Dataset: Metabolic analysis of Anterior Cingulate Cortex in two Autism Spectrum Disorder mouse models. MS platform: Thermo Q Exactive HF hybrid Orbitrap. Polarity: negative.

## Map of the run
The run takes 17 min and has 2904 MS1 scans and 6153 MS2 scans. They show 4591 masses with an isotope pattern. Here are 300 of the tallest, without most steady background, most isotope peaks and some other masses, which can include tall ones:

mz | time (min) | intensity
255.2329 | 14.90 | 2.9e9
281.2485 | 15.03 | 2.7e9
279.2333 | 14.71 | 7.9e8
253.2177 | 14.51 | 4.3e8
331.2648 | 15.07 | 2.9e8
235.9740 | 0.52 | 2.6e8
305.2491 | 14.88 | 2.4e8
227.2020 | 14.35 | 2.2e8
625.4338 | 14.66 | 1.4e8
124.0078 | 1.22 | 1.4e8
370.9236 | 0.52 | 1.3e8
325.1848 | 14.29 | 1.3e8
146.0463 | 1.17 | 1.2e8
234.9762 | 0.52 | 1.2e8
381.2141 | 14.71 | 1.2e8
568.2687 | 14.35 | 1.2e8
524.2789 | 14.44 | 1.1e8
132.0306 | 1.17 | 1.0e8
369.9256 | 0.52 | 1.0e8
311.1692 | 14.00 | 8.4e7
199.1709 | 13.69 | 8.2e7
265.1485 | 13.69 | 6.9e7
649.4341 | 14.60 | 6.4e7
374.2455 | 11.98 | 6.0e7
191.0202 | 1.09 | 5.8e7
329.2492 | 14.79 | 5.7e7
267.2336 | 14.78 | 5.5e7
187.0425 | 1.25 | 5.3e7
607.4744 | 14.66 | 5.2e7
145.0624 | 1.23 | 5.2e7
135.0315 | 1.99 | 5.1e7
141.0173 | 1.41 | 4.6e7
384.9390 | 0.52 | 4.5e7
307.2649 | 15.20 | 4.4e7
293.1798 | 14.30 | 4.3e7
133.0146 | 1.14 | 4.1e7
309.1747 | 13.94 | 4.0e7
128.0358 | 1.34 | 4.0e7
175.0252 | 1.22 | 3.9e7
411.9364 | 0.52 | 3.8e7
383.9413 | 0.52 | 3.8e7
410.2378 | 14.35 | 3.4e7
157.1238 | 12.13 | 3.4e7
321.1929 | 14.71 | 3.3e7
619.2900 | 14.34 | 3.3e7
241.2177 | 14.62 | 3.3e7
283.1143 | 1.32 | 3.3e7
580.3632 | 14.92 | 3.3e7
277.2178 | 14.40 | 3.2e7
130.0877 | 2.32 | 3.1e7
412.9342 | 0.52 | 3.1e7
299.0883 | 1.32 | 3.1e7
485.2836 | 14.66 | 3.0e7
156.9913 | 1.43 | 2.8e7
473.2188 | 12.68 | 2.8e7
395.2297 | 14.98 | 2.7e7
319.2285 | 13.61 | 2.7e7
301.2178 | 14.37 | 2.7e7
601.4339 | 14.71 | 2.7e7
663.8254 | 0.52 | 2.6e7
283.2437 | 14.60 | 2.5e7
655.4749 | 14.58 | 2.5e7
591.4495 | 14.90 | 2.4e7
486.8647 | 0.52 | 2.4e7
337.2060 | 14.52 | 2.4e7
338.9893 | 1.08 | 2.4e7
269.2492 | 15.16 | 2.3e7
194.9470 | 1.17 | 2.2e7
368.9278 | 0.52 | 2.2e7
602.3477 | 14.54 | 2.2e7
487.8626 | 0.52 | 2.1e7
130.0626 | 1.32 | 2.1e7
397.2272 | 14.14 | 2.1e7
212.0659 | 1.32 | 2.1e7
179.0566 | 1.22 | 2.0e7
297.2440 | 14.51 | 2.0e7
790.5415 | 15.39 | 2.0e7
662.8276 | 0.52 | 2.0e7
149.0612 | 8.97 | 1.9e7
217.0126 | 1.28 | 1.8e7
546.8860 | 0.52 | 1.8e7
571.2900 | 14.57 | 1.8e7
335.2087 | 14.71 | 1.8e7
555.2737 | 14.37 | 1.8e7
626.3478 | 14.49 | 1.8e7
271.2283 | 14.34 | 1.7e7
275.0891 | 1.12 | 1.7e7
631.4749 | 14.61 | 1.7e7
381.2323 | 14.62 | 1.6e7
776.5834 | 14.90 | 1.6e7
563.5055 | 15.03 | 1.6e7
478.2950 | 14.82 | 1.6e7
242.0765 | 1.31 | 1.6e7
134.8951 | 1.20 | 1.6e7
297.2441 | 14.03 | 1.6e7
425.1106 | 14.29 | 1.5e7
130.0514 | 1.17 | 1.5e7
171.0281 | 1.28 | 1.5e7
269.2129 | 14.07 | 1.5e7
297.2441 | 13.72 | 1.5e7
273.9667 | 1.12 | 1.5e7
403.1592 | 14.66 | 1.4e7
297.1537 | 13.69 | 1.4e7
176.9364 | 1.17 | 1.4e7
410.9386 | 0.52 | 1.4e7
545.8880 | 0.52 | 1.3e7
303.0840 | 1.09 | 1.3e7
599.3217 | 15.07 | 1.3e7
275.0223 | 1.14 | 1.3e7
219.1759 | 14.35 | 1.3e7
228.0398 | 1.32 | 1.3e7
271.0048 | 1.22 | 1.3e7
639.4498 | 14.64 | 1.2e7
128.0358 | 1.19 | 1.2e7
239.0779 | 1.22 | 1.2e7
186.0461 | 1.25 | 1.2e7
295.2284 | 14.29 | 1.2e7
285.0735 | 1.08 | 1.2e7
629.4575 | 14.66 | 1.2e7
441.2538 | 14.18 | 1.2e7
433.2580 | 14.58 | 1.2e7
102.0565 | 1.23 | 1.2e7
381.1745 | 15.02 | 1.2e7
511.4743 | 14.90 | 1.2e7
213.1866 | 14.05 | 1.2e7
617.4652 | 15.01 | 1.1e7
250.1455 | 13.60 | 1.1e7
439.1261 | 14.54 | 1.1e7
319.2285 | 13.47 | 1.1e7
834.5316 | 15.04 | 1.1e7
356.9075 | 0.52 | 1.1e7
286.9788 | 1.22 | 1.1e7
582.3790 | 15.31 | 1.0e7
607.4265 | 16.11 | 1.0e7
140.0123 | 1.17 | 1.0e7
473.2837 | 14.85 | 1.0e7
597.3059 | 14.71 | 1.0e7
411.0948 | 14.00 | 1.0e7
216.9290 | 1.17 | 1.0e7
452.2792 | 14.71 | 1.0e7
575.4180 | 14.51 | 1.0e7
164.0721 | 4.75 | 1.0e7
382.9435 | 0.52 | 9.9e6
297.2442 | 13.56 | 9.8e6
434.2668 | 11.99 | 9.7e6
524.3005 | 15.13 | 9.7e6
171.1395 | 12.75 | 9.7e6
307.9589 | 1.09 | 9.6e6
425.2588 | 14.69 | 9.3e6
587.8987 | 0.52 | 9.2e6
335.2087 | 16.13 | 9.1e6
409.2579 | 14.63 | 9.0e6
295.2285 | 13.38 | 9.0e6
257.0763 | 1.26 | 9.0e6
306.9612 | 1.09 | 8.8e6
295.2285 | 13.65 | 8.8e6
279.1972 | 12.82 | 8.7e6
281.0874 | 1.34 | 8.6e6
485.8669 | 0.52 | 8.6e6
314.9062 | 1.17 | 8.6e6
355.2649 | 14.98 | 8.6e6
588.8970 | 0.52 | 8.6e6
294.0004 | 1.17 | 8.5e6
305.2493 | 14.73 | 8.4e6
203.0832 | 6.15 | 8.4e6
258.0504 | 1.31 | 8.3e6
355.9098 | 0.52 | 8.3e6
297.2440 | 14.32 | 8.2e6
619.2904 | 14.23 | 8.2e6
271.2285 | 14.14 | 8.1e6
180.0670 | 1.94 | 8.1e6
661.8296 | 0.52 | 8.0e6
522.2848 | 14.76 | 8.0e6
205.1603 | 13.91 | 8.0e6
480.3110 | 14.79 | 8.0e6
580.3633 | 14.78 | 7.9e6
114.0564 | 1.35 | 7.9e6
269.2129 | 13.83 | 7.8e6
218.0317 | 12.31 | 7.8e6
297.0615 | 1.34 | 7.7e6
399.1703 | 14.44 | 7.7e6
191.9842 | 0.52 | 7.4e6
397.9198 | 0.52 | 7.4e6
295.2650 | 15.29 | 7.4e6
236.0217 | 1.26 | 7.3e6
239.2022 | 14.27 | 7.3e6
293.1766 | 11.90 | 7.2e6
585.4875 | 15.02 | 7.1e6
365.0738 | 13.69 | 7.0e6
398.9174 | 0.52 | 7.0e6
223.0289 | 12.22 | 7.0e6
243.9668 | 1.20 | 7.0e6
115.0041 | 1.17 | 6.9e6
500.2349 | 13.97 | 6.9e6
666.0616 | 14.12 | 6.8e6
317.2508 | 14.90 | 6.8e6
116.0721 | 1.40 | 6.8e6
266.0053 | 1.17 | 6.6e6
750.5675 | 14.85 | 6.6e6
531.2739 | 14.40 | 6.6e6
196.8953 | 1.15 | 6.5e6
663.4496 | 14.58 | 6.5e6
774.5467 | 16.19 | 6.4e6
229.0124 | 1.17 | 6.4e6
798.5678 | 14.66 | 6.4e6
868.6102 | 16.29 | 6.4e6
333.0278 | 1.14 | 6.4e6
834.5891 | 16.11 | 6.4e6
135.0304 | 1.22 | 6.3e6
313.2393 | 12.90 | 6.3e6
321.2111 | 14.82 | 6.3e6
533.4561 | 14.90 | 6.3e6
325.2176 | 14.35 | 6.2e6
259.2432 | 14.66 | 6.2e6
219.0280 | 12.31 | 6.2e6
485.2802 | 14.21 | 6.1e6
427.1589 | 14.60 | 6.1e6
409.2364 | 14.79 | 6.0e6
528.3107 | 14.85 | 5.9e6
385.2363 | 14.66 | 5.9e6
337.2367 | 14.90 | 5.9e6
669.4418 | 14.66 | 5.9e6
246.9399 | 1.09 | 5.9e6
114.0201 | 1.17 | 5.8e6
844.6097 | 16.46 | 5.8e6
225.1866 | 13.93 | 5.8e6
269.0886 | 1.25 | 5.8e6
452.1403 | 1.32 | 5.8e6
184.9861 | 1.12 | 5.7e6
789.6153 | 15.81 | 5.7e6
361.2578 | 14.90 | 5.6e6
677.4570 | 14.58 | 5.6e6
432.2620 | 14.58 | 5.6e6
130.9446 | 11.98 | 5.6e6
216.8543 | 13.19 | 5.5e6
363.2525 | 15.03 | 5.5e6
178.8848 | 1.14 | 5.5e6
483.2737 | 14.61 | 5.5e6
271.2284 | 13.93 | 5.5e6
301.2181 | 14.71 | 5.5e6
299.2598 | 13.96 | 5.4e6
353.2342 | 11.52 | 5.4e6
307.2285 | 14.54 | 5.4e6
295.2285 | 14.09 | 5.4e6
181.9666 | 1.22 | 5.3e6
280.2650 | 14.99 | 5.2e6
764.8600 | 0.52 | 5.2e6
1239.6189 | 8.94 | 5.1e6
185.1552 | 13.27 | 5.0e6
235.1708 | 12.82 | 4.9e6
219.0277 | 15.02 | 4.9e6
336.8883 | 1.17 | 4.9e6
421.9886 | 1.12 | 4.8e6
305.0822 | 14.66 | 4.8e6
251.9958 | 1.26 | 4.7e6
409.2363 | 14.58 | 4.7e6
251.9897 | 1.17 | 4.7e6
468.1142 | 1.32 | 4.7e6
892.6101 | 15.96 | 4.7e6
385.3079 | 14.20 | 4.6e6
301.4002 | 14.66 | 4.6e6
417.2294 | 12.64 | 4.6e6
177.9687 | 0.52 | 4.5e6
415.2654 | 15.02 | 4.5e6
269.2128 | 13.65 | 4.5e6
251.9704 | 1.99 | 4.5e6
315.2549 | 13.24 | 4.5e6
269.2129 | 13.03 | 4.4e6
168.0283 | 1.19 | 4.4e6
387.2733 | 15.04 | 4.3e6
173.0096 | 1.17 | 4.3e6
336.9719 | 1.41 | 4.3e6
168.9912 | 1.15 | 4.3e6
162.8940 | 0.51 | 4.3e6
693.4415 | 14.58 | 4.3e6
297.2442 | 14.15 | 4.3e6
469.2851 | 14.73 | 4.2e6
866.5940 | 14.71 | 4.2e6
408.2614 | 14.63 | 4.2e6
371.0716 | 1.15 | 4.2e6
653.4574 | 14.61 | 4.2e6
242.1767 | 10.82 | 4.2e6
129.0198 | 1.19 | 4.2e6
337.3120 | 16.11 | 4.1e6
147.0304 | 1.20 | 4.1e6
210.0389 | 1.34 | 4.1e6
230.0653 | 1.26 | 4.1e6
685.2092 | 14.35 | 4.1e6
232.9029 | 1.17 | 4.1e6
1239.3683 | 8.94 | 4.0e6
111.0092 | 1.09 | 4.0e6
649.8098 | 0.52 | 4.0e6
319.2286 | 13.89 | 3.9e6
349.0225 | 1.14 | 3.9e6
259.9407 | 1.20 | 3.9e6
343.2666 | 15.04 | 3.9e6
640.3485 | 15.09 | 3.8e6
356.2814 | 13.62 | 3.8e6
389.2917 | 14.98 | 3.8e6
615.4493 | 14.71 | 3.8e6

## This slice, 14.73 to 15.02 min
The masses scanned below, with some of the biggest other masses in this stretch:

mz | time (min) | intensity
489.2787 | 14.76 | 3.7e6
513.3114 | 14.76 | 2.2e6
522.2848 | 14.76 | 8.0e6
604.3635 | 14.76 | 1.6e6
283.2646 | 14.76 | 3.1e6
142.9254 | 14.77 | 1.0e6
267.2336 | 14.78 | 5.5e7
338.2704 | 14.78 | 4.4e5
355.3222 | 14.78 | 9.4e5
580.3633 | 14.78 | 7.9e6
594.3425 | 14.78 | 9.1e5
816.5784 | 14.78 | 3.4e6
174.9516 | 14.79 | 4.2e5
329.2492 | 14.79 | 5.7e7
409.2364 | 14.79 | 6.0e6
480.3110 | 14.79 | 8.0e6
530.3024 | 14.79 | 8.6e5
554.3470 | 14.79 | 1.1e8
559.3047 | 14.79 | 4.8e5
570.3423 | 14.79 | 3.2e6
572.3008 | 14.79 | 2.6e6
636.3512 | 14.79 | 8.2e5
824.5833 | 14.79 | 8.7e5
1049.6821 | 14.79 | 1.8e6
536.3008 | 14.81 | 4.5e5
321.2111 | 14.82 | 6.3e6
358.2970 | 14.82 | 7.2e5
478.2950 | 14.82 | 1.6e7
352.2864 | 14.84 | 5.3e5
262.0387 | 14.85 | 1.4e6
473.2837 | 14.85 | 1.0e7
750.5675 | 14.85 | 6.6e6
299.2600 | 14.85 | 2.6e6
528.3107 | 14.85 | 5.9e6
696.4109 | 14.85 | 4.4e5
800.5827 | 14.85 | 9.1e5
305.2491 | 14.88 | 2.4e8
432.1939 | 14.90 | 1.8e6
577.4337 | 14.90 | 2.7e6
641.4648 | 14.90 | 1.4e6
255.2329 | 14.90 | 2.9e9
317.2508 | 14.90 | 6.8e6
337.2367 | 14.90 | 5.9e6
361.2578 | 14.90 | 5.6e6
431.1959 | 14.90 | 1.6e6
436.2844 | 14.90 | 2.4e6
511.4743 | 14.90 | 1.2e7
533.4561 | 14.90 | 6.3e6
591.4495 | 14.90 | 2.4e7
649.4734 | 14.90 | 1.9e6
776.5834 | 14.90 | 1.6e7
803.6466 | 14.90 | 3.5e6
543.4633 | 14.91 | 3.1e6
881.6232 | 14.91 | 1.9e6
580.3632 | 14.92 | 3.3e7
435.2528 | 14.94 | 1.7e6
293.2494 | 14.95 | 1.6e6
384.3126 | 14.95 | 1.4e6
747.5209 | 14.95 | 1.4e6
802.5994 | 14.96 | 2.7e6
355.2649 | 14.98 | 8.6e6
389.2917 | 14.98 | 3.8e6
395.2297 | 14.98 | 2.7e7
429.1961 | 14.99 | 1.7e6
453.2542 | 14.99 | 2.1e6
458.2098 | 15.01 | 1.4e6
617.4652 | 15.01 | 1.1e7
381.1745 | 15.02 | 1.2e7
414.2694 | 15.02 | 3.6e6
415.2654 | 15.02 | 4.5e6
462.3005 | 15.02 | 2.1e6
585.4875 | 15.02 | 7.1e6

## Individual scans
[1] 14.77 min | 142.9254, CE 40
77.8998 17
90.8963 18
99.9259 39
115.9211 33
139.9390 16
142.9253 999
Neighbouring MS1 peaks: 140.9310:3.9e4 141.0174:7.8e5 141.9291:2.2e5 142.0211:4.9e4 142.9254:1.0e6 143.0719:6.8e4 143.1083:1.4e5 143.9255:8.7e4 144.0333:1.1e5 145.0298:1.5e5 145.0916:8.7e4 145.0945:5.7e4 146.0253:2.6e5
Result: Reads as inorganic or metal-containing ion. (p = 0.65)

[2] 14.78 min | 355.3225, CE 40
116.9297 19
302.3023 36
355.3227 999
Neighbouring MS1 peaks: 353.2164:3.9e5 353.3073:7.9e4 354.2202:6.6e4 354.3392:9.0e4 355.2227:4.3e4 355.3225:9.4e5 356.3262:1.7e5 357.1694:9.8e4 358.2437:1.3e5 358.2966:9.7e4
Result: Tentative composition C22H43O3-. A better scan would help confirm this.

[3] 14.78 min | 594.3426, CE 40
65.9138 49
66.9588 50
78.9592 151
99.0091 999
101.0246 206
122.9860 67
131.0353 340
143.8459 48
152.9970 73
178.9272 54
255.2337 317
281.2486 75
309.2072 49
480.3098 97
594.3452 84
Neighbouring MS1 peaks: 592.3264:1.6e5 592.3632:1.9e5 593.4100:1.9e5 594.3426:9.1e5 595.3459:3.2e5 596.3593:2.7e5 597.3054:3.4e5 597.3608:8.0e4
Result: Probably PC 20:1;O2, C28H54NO10P, as [M-H]-. (p = 0.78)

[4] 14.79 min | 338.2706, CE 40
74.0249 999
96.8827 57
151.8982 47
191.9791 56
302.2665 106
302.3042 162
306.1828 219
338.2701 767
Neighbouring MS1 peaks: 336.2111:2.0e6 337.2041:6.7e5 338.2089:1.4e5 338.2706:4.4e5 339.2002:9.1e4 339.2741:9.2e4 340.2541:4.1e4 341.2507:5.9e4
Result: Ion C20H36NO3-, likely [M-H]- of C20H37NO3; structure open. (p = 0.72)

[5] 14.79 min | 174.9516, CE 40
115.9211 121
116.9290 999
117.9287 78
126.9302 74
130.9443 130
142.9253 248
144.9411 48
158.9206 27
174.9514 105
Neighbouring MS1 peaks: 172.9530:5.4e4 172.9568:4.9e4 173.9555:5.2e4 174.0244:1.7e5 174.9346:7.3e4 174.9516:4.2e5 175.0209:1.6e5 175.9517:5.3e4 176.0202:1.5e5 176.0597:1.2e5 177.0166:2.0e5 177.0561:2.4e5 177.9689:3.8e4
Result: Reads as inorganic or metal-containing ion. (p = 0.80)

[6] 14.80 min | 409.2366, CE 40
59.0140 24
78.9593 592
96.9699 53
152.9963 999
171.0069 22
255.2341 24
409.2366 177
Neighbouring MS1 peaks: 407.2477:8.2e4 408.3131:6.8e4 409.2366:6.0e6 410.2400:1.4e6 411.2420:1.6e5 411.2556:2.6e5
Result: Probably LPA 16:0, C19H39O7P, as [M-H]-. (p = 0.84)

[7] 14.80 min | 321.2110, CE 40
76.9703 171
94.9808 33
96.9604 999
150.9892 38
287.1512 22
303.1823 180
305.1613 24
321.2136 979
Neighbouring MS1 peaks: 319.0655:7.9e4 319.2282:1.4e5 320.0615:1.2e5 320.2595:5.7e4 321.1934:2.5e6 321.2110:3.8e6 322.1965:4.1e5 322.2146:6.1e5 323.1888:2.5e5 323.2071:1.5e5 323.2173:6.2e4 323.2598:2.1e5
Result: Candidate ion formulas, none certain: C16H33O4S-, score 0.81. The first would be C16H34O4S as [M-H]-. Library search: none.

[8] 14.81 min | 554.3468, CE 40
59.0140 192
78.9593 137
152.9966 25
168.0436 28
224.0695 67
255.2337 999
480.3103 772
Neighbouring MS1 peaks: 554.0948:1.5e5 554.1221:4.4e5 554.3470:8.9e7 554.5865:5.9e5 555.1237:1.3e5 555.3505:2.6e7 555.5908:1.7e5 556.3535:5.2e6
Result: Probably LPC 16:0, C24H50NO7P, as [M+CH3COO]-. (p = 0.76)

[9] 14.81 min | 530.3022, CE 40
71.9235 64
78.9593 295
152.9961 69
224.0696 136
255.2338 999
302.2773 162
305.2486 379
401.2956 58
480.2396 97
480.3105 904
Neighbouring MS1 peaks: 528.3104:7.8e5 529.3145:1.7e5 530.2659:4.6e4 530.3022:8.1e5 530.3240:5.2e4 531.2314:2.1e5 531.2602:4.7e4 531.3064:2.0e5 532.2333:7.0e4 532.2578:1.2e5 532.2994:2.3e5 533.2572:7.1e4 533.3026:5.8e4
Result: Elutes with scan 8, and the two masses fit one molecule, C24H50NO7P, as [M+CH3COO]- there and [M+Cl]- here. Probably LPC 16:0, C24H50NO7P, as [M+Cl]-. (p = 0.82)

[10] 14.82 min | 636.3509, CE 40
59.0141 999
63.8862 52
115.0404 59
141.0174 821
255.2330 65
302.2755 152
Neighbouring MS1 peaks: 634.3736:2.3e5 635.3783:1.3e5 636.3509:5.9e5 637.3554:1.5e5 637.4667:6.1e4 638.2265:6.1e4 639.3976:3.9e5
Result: Formula: undetermined. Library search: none.

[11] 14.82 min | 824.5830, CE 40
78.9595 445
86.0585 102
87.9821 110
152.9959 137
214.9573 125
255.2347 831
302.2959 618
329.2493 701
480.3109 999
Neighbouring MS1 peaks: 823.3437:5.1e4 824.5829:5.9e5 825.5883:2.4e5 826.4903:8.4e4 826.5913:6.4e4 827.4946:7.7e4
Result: Ion C46H83NO9P-, likely [M+HCOO]- of C45H82NO7P; structure open. (p = 0.84) Likely class: Glycerophospholipids.

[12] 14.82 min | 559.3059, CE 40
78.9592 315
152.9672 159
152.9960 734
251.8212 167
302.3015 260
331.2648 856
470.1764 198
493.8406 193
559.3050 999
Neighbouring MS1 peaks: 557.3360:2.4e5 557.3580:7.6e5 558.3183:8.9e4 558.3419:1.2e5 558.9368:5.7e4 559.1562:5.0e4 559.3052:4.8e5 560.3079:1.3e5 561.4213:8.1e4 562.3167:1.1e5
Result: Tentatively the lipid LPG 22:4 (C28H49O9P, [M-H]-). (p = 0.61)

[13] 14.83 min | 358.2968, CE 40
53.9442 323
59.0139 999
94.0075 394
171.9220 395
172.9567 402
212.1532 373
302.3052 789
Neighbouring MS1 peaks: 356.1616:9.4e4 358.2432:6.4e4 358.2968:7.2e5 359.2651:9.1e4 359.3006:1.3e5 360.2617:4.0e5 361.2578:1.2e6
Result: Tentative composition C20H40NO4-.

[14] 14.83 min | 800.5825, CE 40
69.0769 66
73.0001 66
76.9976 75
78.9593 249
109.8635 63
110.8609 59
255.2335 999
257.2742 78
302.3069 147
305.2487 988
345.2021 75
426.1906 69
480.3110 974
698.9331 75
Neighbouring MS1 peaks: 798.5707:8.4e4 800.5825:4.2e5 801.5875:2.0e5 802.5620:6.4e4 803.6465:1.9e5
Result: Tentative composition C44H83NO9P-. (p = 0.75)

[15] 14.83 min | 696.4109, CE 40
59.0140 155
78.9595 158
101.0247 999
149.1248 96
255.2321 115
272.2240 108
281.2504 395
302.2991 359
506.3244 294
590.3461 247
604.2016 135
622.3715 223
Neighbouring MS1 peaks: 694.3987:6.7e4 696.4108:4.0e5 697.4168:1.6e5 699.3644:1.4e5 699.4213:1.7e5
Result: Tentative composition C33H63NO12P-. Another ion of the same compound would help confirm this. (p = 0.59)

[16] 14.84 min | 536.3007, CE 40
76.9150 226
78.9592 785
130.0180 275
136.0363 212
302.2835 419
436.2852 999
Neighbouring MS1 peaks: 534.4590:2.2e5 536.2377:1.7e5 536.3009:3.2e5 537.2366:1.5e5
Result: Tentatively the lipid PE O-20:2;O2 (C25H48NO9P, [M-H]-). A better scan would help confirm this. (p = 0.71)

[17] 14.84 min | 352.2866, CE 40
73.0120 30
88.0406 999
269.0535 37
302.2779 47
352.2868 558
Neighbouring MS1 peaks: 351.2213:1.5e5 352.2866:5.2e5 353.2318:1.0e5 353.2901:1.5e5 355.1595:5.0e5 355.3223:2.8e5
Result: Ion C21H38NO3-, likely [M-H]- of C21H39NO3; structure open. (p = 0.89)

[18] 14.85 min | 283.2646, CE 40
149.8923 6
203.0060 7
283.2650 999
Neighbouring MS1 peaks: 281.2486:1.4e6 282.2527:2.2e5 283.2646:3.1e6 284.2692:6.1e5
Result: Tentative composition C18H35O2-. A better scan would help confirm this.

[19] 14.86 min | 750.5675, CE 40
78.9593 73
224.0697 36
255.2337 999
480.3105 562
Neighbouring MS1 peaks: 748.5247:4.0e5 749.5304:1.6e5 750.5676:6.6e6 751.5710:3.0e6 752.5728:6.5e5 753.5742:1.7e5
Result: Tentative composition C40H81NO9P-. (p = 0.84) Likely class: Glycerophospholipids.

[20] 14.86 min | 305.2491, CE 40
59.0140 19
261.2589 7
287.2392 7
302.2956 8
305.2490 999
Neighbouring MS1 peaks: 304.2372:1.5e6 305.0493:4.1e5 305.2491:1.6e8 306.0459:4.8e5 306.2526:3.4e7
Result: Neutral losses: H2O to 287.2392, CO2 to 261.2589. Ion C20H33O2-, likely [M-H]- of C20H34O2; structure open. (p = 0.94) Likely class: Fatty Acyls.

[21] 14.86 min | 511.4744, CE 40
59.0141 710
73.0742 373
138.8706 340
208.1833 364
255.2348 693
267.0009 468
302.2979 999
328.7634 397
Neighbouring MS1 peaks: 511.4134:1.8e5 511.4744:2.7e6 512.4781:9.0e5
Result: Tentative composition C32H63O4-. Much of the strong signal is not assigned to this ion.

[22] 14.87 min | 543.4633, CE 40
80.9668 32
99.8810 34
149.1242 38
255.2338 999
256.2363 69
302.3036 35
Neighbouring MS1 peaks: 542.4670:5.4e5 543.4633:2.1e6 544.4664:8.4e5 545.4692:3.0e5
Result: Tentative composition C32H63O6-. A better scan would help confirm this. (p = 0.89)

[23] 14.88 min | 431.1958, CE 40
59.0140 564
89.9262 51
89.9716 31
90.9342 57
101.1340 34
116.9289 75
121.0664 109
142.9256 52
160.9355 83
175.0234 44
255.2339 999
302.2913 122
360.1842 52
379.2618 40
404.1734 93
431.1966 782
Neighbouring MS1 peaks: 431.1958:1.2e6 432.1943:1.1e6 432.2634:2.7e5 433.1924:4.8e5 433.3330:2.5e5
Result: Formula: undetermined. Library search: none.

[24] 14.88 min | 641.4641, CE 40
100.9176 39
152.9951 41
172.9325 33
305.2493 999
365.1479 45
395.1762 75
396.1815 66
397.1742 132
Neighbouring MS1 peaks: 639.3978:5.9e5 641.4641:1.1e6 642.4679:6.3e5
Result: Candidate ion formulas, none certain: C36H65O9-, score 0.31. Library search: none.

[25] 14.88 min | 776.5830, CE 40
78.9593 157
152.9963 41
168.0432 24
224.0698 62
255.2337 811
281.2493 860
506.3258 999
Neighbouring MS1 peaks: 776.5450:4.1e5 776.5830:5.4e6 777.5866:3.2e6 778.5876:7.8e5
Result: Tentative composition C42H83NO9P-. (p = 0.81)

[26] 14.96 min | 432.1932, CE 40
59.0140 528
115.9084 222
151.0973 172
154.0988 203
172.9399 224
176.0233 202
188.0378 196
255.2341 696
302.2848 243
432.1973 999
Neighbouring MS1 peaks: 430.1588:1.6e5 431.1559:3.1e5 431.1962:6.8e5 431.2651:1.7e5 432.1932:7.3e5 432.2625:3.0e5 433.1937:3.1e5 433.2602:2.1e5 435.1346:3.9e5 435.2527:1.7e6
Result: Formula: undetermined. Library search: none.

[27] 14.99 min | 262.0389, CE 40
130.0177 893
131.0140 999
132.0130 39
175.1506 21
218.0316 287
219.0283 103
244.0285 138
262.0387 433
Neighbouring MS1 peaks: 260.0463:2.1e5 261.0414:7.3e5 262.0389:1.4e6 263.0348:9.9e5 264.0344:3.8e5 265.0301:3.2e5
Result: Reads as metal adduct ion. (p = 0.60)

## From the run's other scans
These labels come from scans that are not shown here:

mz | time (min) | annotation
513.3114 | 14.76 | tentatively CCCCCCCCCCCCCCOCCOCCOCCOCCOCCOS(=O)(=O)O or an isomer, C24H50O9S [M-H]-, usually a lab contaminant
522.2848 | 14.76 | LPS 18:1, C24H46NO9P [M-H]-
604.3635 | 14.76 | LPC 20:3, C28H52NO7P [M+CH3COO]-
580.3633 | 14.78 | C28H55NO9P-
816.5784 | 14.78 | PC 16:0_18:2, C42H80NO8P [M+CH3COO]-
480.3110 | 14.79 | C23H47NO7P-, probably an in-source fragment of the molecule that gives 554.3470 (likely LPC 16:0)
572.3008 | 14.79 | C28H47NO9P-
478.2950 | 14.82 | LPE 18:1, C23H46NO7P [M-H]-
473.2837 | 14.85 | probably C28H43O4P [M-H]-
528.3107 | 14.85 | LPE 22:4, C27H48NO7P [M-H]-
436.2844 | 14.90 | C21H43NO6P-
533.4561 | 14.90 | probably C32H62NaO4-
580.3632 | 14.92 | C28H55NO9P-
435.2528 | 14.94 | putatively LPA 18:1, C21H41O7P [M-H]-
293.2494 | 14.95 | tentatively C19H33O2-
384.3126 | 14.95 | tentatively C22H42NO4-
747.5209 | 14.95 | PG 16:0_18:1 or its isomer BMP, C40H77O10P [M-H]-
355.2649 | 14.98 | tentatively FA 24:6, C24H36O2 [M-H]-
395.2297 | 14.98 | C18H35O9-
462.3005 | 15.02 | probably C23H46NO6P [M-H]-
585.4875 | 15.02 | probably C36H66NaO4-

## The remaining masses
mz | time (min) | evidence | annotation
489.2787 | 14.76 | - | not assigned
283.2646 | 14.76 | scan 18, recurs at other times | tentatively C18H35O2- (perhaps background, or a peak's tail)
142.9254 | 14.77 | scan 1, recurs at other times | probably an inorganic or metal-containing ion (perhaps background, or a peak's tail)
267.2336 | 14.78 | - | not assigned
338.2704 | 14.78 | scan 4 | probably C20H37NO3 [M-H]-
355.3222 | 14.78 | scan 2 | tentatively C22H43O3-
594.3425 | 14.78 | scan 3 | likely PC 20:1;O2, C28H54NO10P [M-H]-
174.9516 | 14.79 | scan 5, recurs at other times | probably an inorganic or metal-containing ion (perhaps background, or a peak's tail)
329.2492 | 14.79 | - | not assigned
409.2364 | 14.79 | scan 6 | likely LPA 16:0, C19H39O7P [M-H]-
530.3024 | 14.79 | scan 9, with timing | probably [M+Cl]- of the molecule that gives 554.3470 (likely LPC 16:0)
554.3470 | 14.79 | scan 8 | likely LPC 16:0, C24H50NO7P [M+CH3COO]-
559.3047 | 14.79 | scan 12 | tentatively LPG 22:4, C28H49O9P [M-H]-
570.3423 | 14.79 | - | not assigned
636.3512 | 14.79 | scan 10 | not assigned
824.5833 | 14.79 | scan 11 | probably C45H82NO7P [M+HCOO]-
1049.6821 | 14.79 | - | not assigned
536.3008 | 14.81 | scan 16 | tentatively PE O-20:2;O2, C25H48NO9P [M-H]-
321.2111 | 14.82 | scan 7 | not assigned
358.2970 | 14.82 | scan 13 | tentatively C20H40NO4-
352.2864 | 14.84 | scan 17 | probably C21H39NO3 [M-H]-
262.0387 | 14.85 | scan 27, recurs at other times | probably a metal adduct ion (perhaps background, or a peak's tail)
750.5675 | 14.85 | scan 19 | tentatively C40H81NO9P-
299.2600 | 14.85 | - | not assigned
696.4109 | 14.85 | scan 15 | tentatively C33H63NO12P-
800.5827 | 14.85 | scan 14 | tentatively C44H83NO9P-
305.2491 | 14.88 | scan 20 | probably C20H34O2 [M-H]-
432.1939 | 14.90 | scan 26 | not assigned
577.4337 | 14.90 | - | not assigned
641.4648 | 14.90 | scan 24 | not assigned
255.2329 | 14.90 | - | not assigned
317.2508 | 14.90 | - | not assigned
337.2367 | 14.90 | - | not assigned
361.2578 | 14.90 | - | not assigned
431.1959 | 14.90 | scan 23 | not assigned
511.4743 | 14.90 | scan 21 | tentatively C32H63O4- (the spectrum may be mixed)
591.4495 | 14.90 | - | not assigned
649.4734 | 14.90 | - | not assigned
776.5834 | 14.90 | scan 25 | tentatively C42H83NO9P-
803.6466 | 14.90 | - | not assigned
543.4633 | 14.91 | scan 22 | tentatively C32H63O6-
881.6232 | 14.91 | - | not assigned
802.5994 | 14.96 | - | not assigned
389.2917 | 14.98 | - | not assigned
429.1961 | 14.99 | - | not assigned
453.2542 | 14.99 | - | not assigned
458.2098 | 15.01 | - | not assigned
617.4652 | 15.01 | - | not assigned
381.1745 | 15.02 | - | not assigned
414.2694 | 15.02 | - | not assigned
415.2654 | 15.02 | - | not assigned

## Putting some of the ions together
- At 14.79 min, 3 masses probably come from one molecule, likely LPC 16:0 (C24H50NO7P): 554.3470 [M+CH3COO]-, 530.3024 [M+Cl]- and 480.3110 fragment.